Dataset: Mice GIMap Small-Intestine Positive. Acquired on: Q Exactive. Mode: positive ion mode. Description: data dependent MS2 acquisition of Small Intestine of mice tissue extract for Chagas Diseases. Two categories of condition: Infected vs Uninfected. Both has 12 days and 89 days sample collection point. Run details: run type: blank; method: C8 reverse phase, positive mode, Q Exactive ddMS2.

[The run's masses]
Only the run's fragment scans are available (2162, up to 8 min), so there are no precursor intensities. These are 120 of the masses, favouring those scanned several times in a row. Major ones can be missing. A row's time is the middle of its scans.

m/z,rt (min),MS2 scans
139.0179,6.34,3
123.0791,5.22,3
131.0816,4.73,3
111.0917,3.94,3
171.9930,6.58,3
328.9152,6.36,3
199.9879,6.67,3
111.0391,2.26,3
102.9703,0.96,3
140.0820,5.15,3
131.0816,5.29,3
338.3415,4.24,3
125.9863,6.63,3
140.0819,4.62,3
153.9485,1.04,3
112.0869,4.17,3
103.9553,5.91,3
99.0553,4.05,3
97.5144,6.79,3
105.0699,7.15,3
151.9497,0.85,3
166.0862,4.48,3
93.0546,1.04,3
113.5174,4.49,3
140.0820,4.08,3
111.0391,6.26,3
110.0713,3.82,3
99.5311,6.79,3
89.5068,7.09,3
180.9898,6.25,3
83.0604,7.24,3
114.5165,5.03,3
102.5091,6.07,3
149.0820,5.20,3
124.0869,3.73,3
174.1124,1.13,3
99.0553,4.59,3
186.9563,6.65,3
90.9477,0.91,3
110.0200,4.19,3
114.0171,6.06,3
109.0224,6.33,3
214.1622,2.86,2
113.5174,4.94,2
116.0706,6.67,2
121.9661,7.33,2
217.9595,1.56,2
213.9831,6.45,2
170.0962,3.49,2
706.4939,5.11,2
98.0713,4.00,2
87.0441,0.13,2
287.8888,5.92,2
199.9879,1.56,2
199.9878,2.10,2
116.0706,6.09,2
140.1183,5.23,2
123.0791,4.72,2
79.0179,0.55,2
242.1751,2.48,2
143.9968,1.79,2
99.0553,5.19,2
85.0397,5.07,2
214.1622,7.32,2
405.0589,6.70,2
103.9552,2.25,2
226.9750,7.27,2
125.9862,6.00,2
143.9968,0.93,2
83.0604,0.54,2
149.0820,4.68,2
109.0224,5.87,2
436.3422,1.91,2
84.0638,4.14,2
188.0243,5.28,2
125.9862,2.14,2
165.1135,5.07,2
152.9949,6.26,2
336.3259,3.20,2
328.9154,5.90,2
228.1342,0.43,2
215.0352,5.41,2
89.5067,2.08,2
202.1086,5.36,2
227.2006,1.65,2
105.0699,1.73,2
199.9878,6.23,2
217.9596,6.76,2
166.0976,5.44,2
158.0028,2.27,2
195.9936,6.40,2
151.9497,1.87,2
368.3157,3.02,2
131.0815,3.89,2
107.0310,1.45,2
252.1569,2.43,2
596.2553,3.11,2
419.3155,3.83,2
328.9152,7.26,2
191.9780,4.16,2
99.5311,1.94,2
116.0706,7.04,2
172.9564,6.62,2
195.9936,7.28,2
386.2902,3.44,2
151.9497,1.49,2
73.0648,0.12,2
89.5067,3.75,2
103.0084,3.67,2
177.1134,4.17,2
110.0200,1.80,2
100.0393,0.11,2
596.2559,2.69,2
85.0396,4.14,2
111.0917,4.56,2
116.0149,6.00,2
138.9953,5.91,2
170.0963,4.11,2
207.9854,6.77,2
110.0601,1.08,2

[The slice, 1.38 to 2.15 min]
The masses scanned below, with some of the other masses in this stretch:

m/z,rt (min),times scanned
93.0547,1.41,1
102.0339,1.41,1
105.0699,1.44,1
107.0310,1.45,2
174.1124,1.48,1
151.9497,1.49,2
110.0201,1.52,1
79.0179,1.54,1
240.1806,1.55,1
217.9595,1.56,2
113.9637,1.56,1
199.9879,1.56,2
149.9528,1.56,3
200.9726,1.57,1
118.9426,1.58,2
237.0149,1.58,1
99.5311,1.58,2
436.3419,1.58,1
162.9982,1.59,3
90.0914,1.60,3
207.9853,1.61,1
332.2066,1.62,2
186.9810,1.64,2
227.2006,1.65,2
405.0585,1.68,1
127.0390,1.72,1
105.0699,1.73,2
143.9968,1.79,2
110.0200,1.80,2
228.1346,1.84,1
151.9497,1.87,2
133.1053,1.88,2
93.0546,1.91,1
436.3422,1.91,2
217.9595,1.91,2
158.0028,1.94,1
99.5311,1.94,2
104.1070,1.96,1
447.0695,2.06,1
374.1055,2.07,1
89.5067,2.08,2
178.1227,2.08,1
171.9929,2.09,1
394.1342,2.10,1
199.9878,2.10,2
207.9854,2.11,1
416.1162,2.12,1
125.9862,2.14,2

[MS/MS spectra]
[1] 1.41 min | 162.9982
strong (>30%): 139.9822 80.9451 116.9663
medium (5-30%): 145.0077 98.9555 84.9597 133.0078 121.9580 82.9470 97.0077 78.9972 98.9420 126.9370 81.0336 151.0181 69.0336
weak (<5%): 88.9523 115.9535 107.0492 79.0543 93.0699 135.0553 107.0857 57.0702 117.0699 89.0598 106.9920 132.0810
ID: Reads as inorganic or metal-containing ion. This scan alone may not settle the call. Estimated probability 0.78.

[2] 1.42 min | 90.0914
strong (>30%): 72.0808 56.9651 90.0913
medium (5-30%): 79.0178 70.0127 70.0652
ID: [M+H]+ of C4H11NO; a weak lead is Dimethylethanolamine, CN(C)CCO or something close to it. Estimated probability 0.51.
Structure candidates for C4H11NO [M+H]+, most likely first:
- Dimethylethanolamine, CN(C)CCO, p=0.49
- something else, p=0.51

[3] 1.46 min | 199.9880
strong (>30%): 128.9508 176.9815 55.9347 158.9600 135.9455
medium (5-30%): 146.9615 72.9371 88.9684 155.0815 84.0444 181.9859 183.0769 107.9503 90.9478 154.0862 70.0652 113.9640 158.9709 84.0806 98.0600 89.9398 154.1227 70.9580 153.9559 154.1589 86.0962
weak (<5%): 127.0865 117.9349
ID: Probably not a sample metabolite as such: iron adduct ion, FeC5H8N2O3+. Estimated probability 0.95.

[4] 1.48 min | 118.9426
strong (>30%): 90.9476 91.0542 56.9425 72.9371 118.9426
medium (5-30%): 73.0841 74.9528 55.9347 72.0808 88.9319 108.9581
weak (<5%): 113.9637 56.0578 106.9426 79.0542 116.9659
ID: Reads as inorganic or metal-containing ion. Estimated probability 0.80.

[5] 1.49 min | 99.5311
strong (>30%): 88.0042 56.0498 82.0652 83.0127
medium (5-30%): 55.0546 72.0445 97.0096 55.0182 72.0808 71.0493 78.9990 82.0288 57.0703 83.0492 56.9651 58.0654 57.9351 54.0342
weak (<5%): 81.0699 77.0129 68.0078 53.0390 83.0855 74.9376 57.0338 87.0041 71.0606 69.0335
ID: Not annotated.

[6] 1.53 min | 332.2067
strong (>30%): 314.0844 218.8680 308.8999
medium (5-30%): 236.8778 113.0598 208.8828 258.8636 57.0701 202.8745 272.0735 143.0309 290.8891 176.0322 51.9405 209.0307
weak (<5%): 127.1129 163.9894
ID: Small ions: 113.0598 C6H9O2+, 57.0701 C4H9+.

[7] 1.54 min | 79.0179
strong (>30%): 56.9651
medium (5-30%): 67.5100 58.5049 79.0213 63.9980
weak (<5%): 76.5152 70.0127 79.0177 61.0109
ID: Ion formula C5H3O+; adduct and structure open. Another ion of the same compound would help confirm this. Some main peaks are unassigned, so the spectrum may be mixed.

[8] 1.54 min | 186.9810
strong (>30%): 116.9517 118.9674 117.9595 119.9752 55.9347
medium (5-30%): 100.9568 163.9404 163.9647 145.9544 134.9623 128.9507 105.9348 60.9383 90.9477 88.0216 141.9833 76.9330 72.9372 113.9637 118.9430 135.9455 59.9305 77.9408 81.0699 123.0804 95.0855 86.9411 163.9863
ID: Reads as inorganic or metal-containing ion. Estimated probability 0.80.

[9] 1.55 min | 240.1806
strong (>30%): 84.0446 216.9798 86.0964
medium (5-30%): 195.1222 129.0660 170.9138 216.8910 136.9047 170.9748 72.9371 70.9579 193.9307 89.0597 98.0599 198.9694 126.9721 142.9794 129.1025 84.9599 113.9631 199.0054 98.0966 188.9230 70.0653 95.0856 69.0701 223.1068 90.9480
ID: Best ion formula, uncertain: C10H26NO5+. The call may need more than this one scan.

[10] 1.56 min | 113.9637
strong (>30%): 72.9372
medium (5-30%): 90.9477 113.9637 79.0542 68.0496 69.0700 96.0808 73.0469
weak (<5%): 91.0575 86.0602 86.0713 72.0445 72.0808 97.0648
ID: Probably not a sample metabolite as such: iron adduct ion, FeC2H4NO+. Estimated probability 0.97.

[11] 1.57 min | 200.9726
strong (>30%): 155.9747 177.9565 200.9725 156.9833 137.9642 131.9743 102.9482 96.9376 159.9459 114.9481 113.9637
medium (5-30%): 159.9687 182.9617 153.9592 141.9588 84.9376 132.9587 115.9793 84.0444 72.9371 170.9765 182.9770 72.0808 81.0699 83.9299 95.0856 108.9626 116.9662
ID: Reads as inorganic or metal-containing ion. Estimated probability 0.65.

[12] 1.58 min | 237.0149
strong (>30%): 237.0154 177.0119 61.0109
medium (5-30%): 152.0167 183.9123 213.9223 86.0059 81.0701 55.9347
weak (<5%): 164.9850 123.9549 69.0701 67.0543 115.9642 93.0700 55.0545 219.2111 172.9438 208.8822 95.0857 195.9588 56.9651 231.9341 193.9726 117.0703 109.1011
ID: Peaks explained: 177.0119 C8H5N2OS+, 152.0167 C7H6NOS+, 86.0059 C3H4NS+, 61.0109 C2H5S+. Tentatively 2-(4,5-dihydro-1,3-thiazol-2-yl)-1,3-benzothiazol-6-ol, Oc1ccc2nc(C3=NCCS3)sc2c1 (C10H8N2OS2, [M+H]+). Estimated probability 0.50. Class: Benzothiazoles.
Structure candidates for C10H8N2OS2 [M+H]+, most likely first:
- 2-(4,5-dihydro-1,3-thiazol-2-yl)-1,3-benzothiazol-6-ol, Oc1ccc2nc(C3=NCCS3)sc2c1, p=0.50
- 2-(4,5-dihydro-1,3-thiazol-2-yl)-1,2-benzothiazol-3-one, O=c1c2ccccc2sn1C1=NCCS1, p=0.04
- 2-(4,5-dihydro-1,3-thiazol-2-yl)-1,3-benzothiazol-4-ol, Oc1cccc2sc(C3=NCCS3)nc12, p=0.04
- something else, p=0.42

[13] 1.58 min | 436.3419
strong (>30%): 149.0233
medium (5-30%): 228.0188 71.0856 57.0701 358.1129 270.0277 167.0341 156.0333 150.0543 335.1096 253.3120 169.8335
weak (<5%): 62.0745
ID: Ion C26H46NO4+, likely [M+NH4]+ of C26H42O4; structure open. Estimated probability 0.91.

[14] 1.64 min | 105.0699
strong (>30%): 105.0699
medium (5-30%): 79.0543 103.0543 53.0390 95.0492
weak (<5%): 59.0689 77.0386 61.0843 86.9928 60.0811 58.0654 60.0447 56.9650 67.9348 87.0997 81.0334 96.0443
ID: Ion formula C8H9+; adduct and structure open. This scan alone may not settle the call. Estimated probability 0.92.

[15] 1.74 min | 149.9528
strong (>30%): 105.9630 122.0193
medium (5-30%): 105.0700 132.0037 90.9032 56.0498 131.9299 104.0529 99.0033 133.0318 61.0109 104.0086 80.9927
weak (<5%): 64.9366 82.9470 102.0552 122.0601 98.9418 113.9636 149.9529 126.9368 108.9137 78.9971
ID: Losses from the precursor: CO2 to 105.9630.

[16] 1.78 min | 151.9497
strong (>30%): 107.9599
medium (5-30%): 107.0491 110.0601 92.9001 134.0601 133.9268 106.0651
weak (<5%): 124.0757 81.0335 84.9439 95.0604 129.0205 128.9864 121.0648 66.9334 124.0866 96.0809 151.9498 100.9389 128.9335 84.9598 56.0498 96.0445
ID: Losses from the precursor: CO2 to 107.9599.

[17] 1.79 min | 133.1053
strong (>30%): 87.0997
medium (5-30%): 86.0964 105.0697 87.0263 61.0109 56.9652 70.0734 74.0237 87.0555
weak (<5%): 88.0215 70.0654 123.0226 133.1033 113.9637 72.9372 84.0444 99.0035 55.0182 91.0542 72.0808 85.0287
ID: Losses from the precursor: CH2O2 to 87.0997.

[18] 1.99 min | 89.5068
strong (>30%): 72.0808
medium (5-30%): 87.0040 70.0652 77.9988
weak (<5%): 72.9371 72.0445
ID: Not annotated.

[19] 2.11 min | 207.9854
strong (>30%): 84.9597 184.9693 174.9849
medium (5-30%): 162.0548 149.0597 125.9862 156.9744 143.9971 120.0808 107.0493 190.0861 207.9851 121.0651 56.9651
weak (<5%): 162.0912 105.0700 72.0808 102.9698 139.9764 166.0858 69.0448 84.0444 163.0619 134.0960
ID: Unknown.

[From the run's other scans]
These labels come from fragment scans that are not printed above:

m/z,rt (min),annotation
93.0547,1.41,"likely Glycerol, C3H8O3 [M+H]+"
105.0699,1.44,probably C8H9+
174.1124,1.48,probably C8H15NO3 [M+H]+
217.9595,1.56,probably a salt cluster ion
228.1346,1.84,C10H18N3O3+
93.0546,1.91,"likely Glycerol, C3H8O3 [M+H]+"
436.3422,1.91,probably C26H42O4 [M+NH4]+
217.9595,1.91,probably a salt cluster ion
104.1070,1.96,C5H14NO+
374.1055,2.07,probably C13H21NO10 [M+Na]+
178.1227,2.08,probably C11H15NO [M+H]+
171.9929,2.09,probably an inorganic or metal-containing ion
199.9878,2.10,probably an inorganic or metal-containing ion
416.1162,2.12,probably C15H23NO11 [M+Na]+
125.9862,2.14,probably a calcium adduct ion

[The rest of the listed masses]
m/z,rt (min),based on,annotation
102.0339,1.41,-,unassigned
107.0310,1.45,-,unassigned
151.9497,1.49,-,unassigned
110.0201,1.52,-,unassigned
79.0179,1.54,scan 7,probably C5H3O+ (the spectrum may be mixed)
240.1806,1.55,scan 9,tentatively C10H26NO5+
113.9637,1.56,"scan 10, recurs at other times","probably an iron adduct ion (perhaps background, or a peak's tail)"
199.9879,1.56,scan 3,probably an iron adduct ion
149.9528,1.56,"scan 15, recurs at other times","unassigned (perhaps background, or a peak's tail)"
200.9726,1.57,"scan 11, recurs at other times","probably an inorganic or metal-containing ion (perhaps background, or a peak's tail)"
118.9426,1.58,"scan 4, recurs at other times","probably an inorganic or metal-containing ion (perhaps background, or a peak's tail)"
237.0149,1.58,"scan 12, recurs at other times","tentatively 2-(4,5-dihydro-1,3-thiazol-2-yl)-1,3-benzothiazol-6-ol, C10H8N2OS2 [M+H]+ (perhaps background, or a peak's tail)"
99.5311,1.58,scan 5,unassigned
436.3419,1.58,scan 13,probably C26H42O4 [M+NH4]+
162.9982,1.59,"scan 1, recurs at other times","probably an inorganic or metal-containing ion (perhaps background, or a peak's tail)"
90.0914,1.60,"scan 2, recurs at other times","tentatively Dimethylethanolamine or an isomer, C4H11NO [M+H]+ (perhaps background, or a peak's tail)"
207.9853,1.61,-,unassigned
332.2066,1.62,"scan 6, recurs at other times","unassigned (perhaps background, or a peak's tail)"
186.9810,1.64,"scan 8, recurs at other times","probably an inorganic or metal-containing ion (perhaps background, or a peak's tail)"
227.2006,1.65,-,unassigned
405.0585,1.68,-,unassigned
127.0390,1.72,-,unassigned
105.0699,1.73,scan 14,probably C8H9+
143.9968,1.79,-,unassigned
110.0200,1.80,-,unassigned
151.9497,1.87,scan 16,unassigned
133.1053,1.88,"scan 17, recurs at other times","unassigned (perhaps background, or a peak's tail)"
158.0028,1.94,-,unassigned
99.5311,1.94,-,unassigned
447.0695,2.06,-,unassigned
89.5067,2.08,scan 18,unassigned
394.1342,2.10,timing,probably [M+H]+ of the molecule that gives 416.1162 (C15H23NO11)
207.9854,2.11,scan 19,unassigned

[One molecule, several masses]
- At 2.12 min, 2 masses probably come from one molecule, C15H23NO11: 416.1162 [M+Na]+ and 394.1342 [M+H]+.